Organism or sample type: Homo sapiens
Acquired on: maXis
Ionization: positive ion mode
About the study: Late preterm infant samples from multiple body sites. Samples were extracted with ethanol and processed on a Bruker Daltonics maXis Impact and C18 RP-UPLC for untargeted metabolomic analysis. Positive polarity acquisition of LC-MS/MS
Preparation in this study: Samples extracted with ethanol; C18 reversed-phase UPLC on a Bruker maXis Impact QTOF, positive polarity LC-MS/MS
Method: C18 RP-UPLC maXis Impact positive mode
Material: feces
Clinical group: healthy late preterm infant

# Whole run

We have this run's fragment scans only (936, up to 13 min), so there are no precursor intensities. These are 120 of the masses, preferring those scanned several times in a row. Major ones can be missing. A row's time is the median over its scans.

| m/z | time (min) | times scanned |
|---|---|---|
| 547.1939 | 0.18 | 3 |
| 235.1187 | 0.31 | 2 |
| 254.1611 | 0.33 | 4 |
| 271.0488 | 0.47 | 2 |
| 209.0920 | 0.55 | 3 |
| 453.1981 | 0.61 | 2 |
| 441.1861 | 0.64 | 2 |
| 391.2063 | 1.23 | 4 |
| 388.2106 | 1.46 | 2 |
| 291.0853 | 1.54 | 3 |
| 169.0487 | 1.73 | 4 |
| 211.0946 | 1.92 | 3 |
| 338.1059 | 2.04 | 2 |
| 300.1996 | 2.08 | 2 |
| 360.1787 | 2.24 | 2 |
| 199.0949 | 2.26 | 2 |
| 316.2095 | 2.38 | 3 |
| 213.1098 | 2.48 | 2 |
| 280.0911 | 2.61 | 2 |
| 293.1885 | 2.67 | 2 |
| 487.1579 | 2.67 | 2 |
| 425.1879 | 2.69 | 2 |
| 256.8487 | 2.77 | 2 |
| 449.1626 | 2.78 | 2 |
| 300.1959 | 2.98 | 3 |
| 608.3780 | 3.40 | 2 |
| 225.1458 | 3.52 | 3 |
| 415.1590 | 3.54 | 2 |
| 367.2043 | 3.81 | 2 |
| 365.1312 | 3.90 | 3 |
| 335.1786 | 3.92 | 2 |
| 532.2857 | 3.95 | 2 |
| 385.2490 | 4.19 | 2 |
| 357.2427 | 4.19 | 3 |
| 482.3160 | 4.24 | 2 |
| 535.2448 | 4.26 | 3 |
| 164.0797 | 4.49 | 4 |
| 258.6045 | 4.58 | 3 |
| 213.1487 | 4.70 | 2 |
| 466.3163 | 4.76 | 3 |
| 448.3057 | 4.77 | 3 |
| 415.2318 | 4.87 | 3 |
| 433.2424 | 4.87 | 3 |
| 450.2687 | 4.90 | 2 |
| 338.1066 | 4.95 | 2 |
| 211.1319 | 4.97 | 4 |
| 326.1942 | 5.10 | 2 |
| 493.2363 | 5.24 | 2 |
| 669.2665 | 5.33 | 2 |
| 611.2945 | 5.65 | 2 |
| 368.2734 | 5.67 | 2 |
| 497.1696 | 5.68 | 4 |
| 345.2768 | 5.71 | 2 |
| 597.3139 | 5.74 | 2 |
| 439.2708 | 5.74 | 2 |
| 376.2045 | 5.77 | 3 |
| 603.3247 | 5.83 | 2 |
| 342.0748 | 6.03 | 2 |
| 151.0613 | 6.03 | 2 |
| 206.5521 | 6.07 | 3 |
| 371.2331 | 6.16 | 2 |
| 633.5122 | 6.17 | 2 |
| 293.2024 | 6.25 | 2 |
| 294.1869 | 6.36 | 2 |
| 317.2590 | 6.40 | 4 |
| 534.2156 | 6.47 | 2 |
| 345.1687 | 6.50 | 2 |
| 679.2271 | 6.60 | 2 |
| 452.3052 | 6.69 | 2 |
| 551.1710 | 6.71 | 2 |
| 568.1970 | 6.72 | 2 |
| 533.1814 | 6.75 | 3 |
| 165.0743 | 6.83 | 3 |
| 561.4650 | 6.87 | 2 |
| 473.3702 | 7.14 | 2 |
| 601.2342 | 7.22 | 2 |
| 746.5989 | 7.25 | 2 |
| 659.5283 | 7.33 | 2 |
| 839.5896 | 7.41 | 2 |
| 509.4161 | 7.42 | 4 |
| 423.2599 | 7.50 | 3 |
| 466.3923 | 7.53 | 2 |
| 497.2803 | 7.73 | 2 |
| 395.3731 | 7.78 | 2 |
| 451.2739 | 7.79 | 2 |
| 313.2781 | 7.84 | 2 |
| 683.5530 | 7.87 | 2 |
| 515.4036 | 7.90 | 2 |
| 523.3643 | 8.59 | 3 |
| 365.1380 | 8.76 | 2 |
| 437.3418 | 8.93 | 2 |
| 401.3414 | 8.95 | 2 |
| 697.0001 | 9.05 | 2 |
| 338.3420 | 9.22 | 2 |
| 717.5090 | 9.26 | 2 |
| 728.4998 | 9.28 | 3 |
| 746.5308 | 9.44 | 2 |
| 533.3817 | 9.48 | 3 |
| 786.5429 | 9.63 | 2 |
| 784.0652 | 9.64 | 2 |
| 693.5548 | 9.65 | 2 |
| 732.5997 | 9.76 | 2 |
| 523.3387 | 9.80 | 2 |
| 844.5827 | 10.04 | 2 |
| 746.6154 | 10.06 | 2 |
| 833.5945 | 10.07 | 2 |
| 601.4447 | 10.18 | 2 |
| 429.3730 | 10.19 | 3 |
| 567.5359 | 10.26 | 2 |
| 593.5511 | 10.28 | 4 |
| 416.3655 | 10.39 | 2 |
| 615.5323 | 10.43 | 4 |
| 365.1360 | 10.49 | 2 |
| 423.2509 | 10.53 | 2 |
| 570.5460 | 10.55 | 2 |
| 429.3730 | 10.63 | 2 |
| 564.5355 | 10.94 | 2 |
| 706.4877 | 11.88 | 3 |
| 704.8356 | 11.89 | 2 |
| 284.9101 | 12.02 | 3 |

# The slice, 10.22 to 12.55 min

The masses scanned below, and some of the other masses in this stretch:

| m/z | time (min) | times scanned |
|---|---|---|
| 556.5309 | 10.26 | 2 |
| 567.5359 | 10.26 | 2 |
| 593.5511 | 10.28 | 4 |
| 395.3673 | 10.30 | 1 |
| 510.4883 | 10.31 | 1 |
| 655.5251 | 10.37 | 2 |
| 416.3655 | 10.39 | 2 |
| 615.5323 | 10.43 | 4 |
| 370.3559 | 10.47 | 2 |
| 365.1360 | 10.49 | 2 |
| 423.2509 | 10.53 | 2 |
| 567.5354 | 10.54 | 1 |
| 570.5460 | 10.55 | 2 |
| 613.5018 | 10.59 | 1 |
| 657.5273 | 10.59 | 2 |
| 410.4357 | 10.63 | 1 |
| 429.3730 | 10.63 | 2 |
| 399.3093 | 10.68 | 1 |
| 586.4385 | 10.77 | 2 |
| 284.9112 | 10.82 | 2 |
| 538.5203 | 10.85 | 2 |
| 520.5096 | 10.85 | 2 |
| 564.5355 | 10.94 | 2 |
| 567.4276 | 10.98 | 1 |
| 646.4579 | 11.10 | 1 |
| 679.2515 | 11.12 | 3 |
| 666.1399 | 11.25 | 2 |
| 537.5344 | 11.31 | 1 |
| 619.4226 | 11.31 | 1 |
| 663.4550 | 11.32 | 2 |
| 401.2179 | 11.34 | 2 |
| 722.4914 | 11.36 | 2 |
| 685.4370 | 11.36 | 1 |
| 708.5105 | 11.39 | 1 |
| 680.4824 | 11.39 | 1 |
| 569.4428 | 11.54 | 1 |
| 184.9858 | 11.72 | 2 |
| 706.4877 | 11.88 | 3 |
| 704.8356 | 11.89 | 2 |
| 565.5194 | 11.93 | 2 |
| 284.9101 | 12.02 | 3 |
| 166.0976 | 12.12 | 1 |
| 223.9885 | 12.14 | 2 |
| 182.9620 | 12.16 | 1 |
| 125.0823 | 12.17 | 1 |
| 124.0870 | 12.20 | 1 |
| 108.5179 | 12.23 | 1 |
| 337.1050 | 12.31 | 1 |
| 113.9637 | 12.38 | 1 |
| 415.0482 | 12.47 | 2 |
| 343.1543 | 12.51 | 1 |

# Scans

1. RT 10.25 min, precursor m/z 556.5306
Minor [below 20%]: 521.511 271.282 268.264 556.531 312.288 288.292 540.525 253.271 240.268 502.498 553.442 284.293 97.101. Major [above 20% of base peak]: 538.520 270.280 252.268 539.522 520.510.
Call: C34H70NO4+; most likely C34H69NO4 as [M+H]+. No structure assigned. (p = 0.99). Class: Sphingolipids.
Assigned peaks: 240.268 = C16H34N+; 252.268 = C17H34N+; 268.264 = C17H34NO+; 270.280 = C17H36NO+; 284.293 = C18H38NO+; 288.292 = C17H38NO2+; 312.288 = C19H38NO2+; 502.498 = C34H64NO+ (loss of 3 H2O); 520.510 = C34H66NO2+ (loss of 2 H2O); 538.520 = C34H68NO3+ (loss of H2O); 556.531 = precursor

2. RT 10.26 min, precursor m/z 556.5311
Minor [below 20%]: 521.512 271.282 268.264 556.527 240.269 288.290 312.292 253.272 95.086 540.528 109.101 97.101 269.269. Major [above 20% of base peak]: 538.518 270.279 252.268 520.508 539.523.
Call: C34H70NO4+; most likely C34H69NO4 as [M+H]+. No structure assigned. (p = 0.99). Class: Sphingolipids.
Assigned peaks: 95.086 = C7H11+; 97.101 = C7H13+; 109.101 = C8H13+; 240.269 = C16H34N+; 252.268 = C17H34N+; 268.264 = C17H34NO+; 270.279 = C17H36NO+; 288.290 = C17H38NO2+; 312.292 = C19H38NO2+; 520.508 = C34H66NO2+ (loss of 2 H2O); 538.518 = C34H68NO3+ (loss of H2O); 556.527 = precursor

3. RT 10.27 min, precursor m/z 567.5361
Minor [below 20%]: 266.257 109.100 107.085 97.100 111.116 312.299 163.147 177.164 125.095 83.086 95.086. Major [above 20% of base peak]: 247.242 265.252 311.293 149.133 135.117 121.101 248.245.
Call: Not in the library, but it fragments like DG 34:1 offset by -27.9949 = -CO. Formula C36H70O4, [M+H]+. The formula is firmer than the structure.
Assigned peaks: 83.086 = C6H11+; 95.086 = C7H11+; 97.100 = C7H13+; 107.085 = C8H11+; 111.116 = C8H15+; 121.101 = C9H13+; 125.095 = C8H13O+; 135.117 = C10H15+; 149.133 = C11H17+; 163.147 = C12H19+; 177.164 = C13H21+; 247.242 = C18H31+; 265.252 = C18H33O+; 311.293 = C20H39O2+

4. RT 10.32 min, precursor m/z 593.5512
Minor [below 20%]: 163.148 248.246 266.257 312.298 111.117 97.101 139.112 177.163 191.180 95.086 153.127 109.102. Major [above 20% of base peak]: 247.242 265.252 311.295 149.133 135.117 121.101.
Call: Composition C38H73O4+; not identified further. (p = 0.99). Class: Fatty Acyls.
Assigned peaks: 95.086 = C7H11+; 97.101 = C7H13+; 109.102 = C8H13+; 111.117 = C8H15+; 121.101 = C9H13+; 135.117 = C10H15+; 139.112 = C9H15O+; 149.133 = C11H17+; 153.127 = C10H17O+; 163.148 = C12H19+; 177.163 = C13H21+; 191.180 = C14H23+; 247.242 = C18H31+; 265.252 = C18H33O+; 311.295 = C20H39O2+

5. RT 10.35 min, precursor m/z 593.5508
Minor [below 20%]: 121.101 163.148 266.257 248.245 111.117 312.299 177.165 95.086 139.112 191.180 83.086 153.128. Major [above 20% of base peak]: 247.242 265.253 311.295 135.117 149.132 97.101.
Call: Composition C38H73O4+; not identified further. (p = 0.99). Class: Fatty Acyls.
Assigned peaks: 83.086 = C6H11+; 95.086 = C7H11+; 97.101 = C7H13+; 111.117 = C8H15+; 121.101 = C9H13+; 135.117 = C10H15+; 139.112 = C9H15O+; 149.132 = C11H17+; 153.128 = C10H17O+; 163.148 = C12H19+; 177.165 = C13H21+; 191.180 = C14H23+; 247.242 = C18H31+; 265.253 = C18H33O+; 311.295 = C20H39O2+

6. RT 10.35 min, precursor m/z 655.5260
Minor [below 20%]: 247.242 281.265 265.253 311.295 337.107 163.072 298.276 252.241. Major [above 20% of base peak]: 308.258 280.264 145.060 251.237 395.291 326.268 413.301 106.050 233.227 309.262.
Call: C37H71N2O7+; most likely C37H70N2O7 as [M+H]+. No structure assigned. (p = 0.98).
Structure candidates for C37H70N2O7 [M+H]+, most likely first: CC(C)CCCCCCCCCCCC(=O)OC(CCCCCCCCCCCC(C)C)CC(=O)NCC(=O)NC(CO)C(=O)O: 0.49; NAGlySer 15:0/17:0, CCCCCCCCCCCCCCC(=O)OC(CCCCCCCC)CCCCCCCC(=O)NCC(=O)NC(CO)C(=O)O: 0.05; none of these: 0.46
Assigned peaks: 106.050 = C3H8NO3+; 145.060 = C5H9N2O3+; 163.072 = C5H11N2O4+; 233.227 = C17H29+; 247.242 = C18H31+; 251.237 = C17H31O+; 265.253 = C18H33O+; 280.264 = C18H34NO+; 308.258 = C19H34NO2+; 311.295 = C20H39O2+; 326.268 = C19H36NO3+; 395.291 = C22H39N2O4+; 413.301 = C22H41N2O5+

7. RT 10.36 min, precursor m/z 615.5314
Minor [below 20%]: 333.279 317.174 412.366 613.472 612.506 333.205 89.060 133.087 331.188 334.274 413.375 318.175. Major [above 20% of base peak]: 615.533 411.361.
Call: Tentatively 14-[(Z)-octadec-9-enoyl]oxyicosanoic acid, CCCCCCCCC=CCCCCCCCC(=O)OC(CCCCCC)CCCCCCCCCCCCC(=O)O or a related isomer (C38H72O4, [M+Na]+). (p = 0.52). Class: Fatty Acyls. A better scan would help confirm this.
Structure candidates for C38H72O4 [M+Na]+, most likely first: 14-[(Z)-octadec-9-enoyl]oxyicosanoic acid, CCCCCCCCC=CCCCCCCCC(=O)OC(CCCCCC)CCCCCCCCCCCCC(=O)O: 0.05; 12-[(Z)-icos-11-enoyl]oxyoctadecanoic acid, CCCCCCCCC=CCCCCCCCCCC(=O)OC(CCCCCC)CCCCCCCCCCC(=O)O: 0.05; 9-[(Z)-icos-11-enoyl]oxyoctadecanoic acid, CCCCCCCCC=CCCCCCCCCCC(=O)OC(CCCCCCCCC)CCCCCCCC(=O)O: 0.04; 12-[(Z)-octadec-9-enoyl]oxyicosanoic acid, CCCCCCCCC=CCCCCCCCC(=O)OC(CCCCCCCC)CCCCCCCCCCC(=O)O: 0.03; 5-[(Z)-octadec-9-enoyl]oxyicosanoic acid, CCCCCCCCC=CCCCCCCCC(=O)OC(CCCCCCCCCCCCCCC)CCCC(=O)O: 0.03; none of these: 0.80
Assigned peaks: 333.279 = C22H37O2+; 411.361 = C27H48NaO+; 413.375 = C27H50NaO+; 615.533 = precursor

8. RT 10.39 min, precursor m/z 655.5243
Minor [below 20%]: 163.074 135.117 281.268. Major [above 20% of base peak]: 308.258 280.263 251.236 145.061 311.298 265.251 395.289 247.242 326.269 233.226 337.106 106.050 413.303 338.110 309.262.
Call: C37H71N2O7+; most likely C37H70N2O7 as [M+H]+. No structure assigned. (p = 0.95). Class: Carboxylic acids and derivatives.
Structure candidates for C37H70N2O7 [M+H]+, most likely first: CC(C)CCCCCCCCCCCC(=O)OC(CCCCCCCCCCCC(C)C)CC(=O)NCC(=O)NC(CO)C(=O)O: 0.49; NAGlySer 15:0/17:0, CCCCCCCCCCCCCCC(=O)OC(CCCCCCCC)CCCCCCCC(=O)NCC(=O)NC(CO)C(=O)O: 0.05; none of these: 0.46
Assigned peaks: 106.050 = C3H8NO3+; 135.117 = C10H15+; 145.061 = C5H9N2O3+; 233.226 = C17H29+; 247.242 = C18H31+; 251.236 = C17H31O+; 265.251 = C18H33O+; 280.263 = C18H34NO+; 308.258 = C19H34NO2+; 326.269 = C19H36NO3+; 395.289 = C22H39N2O4+; 413.303 = C22H41N2O5+

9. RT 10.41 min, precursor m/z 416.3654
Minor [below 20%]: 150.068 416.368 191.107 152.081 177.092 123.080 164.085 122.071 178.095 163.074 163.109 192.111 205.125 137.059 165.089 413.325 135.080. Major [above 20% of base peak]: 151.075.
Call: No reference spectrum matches. Tentative formulas, best first: C24H51NO2P+, score 0.12.

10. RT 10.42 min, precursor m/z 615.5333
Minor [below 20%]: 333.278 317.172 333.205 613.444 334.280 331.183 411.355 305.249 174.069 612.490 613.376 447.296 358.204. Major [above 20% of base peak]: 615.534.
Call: Composition C38H72NaO4+; not identified further. A better scan would help confirm this.

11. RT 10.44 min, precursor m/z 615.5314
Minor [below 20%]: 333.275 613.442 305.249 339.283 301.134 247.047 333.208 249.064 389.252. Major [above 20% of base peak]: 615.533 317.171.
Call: Composition C38H72NaO4+; not identified further.

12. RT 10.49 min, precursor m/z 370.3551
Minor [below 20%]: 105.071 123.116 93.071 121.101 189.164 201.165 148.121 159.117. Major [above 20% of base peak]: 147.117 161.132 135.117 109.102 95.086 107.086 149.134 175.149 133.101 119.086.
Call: Ion formula probably C27H45+. What was isolated is the M+1 isotope of that ion. (p = 0.84)

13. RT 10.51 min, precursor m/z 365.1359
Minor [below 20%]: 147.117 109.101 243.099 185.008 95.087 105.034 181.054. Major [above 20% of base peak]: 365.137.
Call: Ion formula probably C20H22NaO5+. A better scan would help confirm this. (p = 0.77).
Assigned peaks: 95.087 = C7H11+; 105.034 = C7H5O+; 109.101 = C8H13+; 147.117 = C11H15+; 243.099 = C13H16NaO3+; 365.137 = precursor

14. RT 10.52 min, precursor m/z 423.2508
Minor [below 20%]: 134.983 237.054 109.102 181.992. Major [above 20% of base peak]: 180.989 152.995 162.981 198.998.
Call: [M+H]+ of C20H39O7P; best candidate, uncertain: dibutyl 2-dibutoxyphosphorylbutanedioate, CCCCOC(=O)CC(C(=O)OCCCC)P(=O)(OCCCC)OCCCC. (p = 0.64). Class: Organic phosphonic acids and derivatives.
Structure candidates for C20H39O7P [M+H]+, most likely first: dibutyl 2-dibutoxyphosphorylbutanedioate, CCCCOC(=O)CC(C(=O)OCCCC)P(=O)(OCCCC)OCCCC: 0.64; none of these: 0.36
Assigned peaks: 109.102 = C8H13+; 134.983 = C3H4O4P+; 152.995 = C3H6O5P+; 180.989 = C4H6O6P+; 237.054 = C8H14O6P+

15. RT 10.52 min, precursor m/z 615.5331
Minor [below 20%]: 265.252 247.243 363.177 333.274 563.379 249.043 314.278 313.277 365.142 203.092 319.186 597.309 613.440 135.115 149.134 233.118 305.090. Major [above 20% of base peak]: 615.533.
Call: Ion formula probably C40H71O4+.

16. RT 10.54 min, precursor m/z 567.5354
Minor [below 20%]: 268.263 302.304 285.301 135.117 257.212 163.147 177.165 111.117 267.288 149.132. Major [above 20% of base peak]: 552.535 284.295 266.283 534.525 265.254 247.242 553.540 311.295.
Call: Ion formula probably C36H71O4+. Much of the strong signal is not assigned to this ion.

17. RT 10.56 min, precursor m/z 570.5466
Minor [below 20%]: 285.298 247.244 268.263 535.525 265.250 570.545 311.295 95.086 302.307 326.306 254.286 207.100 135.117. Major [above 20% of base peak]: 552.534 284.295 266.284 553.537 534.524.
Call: Tentatively the lipid Cer 35:0;O3 (C35H71NO4, [M+H]+). (p = 0.51).
Assigned peaks: 95.086 = C7H11+; 135.117 = C10H15+; 247.244 = C18H31+; 254.286 = C17H36N+; 266.284 = C18H36N+; 268.263 = C17H34NO+; 284.295 = C18H38NO+; 302.307 = C18H40NO2+; 311.295 = C20H39O2+; 326.306 = C20H40NO2+; 534.524 = C35H68NO2+ (loss of 2 H2O); 552.534 = C35H70NO3+ (loss of H2O); 570.545 = precursor

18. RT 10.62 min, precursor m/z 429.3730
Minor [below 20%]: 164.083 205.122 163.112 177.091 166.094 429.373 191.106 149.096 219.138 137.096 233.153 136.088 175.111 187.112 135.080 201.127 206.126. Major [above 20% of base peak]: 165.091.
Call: C29H49O2+; most likely C29H48O2 as [M+H]+. No structure assigned. (p = 0.74).
Assigned peaks: 137.096 = C9H13O+; 149.096 = C10H13O+; 163.112 = C11H15O+; 164.083 = C10H12O2+•; 165.091 = C10H13O2+; 177.091 = C11H13O2+; 191.106 = C12H15O2+; 205.122 = C13H17O2+; 219.138 = C14H19O2+; 429.373 = precursor

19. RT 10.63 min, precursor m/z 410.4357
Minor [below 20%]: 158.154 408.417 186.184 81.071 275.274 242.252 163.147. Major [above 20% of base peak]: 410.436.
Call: Composition C27H56NO+; not identified further. (p = 0.93).
Structure candidates for C27H55NO [M+H]+, most likely first: N-octadecylnonanamide, CCCCCCCCCCCCCCCCCCNC(=O)CCCCCCCC: 0.16; 2-heptyl-3-methylnonadecanamide, CCCCCCCCCCCCCCCCC(C)C(CCCCCCC)C(N)=O: 0.09; 3-ethyl-N-octadecylheptanamide, CCCCCCCCCCCCCCCCCCNC(=O)CC(CC)CCCC: 0.03; none of these: 0.72
Assigned peaks: 81.071 = C6H9+; 158.154 = C9H20NO+; 163.147 = C12H19+; 186.184 = C11H24NO+; 410.436 = precursor

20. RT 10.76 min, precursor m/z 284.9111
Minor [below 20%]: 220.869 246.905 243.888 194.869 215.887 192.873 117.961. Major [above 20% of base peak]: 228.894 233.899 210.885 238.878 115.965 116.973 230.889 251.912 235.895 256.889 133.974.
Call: Likely inorganic or metal-containing ion. (p = 0.80)

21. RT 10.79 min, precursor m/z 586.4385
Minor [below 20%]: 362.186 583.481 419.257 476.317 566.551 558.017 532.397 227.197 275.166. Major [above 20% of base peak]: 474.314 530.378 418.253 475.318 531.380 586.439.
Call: C36H61NO3P+; most likely C36H60NO3P as [M+H]+. No structure assigned. (p = 0.81). Class: Benzene and substituted derivatives.
Structure candidates for C36H60NO3P [M+H]+, most likely first: CCCCN(CCCC)P(=O)(Oc1ccc(C(C)(C)C)cc1C(C)(C)C)Oc1ccc(C(C)(C)C)cc1C(C)(C)C (in silico): 0.11; CC(C)(C)c1cc(C(C)(C)C)c(OP(N)(=O)Oc2c(C(C)(C)C)cc(C(C)(C)C)cc2C(C)(C)C)c(C(C)(C)C)c1 (in silico): 0.03; none of these: 0.86
Assigned peaks: 362.186 = C20H29NO3P+; 418.253 = C24H37NO3P+; 474.314 = C28H45NO3P+; 530.378 = C32H53NO3P+ (loss of C4H8); 586.439 = precursor

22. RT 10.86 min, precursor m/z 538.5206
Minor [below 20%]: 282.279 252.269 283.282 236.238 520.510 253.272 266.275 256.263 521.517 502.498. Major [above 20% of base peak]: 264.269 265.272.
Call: Fragments are those of a ceramide. Mass fits Cer 18:1;O2/16:0, C34H67NO3, as [M+H]+.
Assigned peaks: 252.269 = C17H34N+; 264.269 = C18H34N+; 282.279 = C18H36NO+

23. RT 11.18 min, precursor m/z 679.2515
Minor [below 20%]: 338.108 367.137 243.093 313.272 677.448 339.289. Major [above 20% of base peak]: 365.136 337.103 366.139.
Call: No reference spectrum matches. Tentative formulas, best first: C33H44O13P+, score 0.18.

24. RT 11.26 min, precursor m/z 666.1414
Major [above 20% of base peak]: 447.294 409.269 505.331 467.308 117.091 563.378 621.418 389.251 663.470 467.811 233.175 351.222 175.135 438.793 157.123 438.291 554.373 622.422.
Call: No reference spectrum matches. Formula: undetermined. Low-mass fragments fit 157.123 C9H17O2+.

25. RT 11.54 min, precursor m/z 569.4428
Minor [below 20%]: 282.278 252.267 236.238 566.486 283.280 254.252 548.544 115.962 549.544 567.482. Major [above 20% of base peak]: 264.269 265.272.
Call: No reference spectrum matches. Tentative formulas, best first: C32H62N2O4P+, score 0.18.

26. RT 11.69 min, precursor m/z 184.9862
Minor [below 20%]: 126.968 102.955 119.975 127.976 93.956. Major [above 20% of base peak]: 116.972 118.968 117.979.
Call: Likely inorganic or metal-containing ion. (p = 0.80)

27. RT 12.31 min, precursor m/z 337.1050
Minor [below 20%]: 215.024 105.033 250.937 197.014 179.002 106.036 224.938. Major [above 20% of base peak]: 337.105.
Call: Ion formula probably C18H18NaO5+. A better scan would help confirm this.

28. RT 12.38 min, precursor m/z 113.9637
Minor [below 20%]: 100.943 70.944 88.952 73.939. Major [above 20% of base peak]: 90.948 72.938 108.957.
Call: Likely inorganic or metal-containing ion. (p = 0.80)

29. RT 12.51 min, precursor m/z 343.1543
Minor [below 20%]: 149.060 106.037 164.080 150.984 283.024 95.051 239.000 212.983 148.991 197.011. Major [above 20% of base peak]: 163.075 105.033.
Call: [M+H]+ of C20H22O5; best candidate, uncertain: Di(propylene glycol) dibenzoate, CC(COCC(C)OC(=O)c1ccccc1)OC(=O)c1ccccc1. (p = 0.60). Class: Benzene and substituted derivatives.
Structure candidates for C20H22O5 [M+H]+, most likely first: Di(propylene glycol) dibenzoate, CC(COCC(C)OC(=O)c1ccccc1)OC(=O)c1ccccc1: 0.60; 2-(2-benzoyloxypropoxy)propyl benzoate, CC(COC(=O)c1ccccc1)OCC(C)OC(=O)c1ccccc1: 0.11; 3-(3-benzoyloxypropoxy)propyl benzoate, O=C(OCCCOCCCOC(=O)c1ccccc1)c1ccccc1: 0.10; 2-(1-benzoyloxypropan-2-yloxy)propyl benzoate, CC(COC(=O)c1ccccc1)OC(C)COC(=O)c1ccccc1: 0.09; none of these: 0.10
Assigned peaks: 105.033 = C7H5O+; 149.060 = C9H9O2+; 163.075 = C10H11O2+

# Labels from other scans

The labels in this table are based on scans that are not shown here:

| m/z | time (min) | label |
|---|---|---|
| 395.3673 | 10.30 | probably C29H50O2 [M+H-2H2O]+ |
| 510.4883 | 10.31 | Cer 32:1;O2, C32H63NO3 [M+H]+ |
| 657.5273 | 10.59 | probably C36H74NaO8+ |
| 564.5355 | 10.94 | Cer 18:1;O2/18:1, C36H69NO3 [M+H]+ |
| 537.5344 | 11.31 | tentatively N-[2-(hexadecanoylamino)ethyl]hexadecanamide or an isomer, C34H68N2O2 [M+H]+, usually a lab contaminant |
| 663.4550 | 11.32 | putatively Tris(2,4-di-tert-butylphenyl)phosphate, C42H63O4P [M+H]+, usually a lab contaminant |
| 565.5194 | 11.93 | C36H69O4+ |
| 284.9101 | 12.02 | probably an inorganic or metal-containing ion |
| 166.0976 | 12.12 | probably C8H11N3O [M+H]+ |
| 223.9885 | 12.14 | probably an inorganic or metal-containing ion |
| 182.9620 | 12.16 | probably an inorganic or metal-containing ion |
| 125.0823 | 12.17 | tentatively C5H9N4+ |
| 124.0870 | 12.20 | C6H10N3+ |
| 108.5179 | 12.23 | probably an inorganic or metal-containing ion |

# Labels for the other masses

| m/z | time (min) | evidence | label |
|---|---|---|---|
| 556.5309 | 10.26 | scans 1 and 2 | probably C34H69NO4 [M+H]+ |
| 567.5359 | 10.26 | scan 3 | probably C36H70O4 [M+H]+ |
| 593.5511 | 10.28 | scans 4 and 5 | C38H73O4+ |
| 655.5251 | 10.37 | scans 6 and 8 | probably C37H70N2O7 [M+H]+ |
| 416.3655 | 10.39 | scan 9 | not assigned |
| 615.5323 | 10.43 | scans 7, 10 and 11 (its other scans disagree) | tentatively 14-[(Z)-octadec-9-enoyl]oxyicosanoic acid or an isomer, C38H72O4 [M+Na]+ |
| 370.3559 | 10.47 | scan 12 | perhaps an isotope peak of C27H45+ |
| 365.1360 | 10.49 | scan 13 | tentatively C20H22NaO5+ |
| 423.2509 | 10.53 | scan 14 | tentatively dibutyl 2-dibutoxyphosphorylbutanedioate, C20H39O7P [M+H]+, usually a lab contaminant |
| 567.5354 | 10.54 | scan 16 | tentatively C36H71O4+ (the spectrum may be mixed) |
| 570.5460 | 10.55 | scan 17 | tentatively Cer 35:0;O3, C35H71NO4 [M+H]+ |
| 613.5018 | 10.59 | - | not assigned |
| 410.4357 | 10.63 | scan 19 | C27H56NO+ |
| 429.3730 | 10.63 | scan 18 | probably C29H48O2 [M+H]+ |
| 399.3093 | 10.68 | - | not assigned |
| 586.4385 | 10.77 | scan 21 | probably C36H60NO3P [M+H]+ |
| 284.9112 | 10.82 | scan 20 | probably an inorganic or metal-containing ion |
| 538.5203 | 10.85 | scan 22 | Cer 18:1;O2/16:0, C34H67NO3 [M+H]+ |
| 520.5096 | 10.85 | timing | probably [M+H-H2O]+ of the molecule that gives 538.5203 (Cer 18:1;O2/16:0) |
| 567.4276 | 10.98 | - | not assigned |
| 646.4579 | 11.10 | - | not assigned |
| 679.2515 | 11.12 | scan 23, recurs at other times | not assigned (perhaps background, or a peak's tail) |
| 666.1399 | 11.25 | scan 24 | not assigned |
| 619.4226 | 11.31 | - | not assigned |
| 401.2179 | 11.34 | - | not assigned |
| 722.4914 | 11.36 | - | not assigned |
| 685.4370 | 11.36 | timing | probably [M+Na]+ of the molecule that gives 663.4550 (putatively Tris(2,4-di-tert-butylphenyl)phosphate), usually a lab contaminant |
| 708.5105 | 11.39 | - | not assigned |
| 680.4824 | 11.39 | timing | probably [M+NH4]+ of the molecule that gives 663.4550 (putatively Tris(2,4-di-tert-butylphenyl)phosphate), usually a lab contaminant |
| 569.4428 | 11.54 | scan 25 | not assigned |
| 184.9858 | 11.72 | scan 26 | probably an inorganic or metal-containing ion |
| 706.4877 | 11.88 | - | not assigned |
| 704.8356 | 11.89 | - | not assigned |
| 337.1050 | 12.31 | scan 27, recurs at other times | tentatively C18H18NaO5+ (perhaps background, or a peak's tail) |
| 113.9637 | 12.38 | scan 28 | probably an inorganic or metal-containing ion |
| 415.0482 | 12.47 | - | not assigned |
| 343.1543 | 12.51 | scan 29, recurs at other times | tentatively Di(propylene glycol) dibenzoate, C20H22O5 [M+H]+, usually a lab contaminant (perhaps background, or a peak's tail) |

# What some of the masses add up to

- At 10.85 min, 2 masses probably come from one molecule, Cer 18:1;O2/16:0 (C34H67NO3): 538.5203 [M+H]+ and 520.5096 [M+H-H2O]+.
- At 11.32 min, 3 masses probably come from one molecule, putatively Tris(2,4-di-tert-butylphenyl)phosphate (C42H63O4P), usually a lab contaminant: 663.4550 [M+H]+, 685.4370 [M+Na]+ and 680.4824 [M+NH4]+.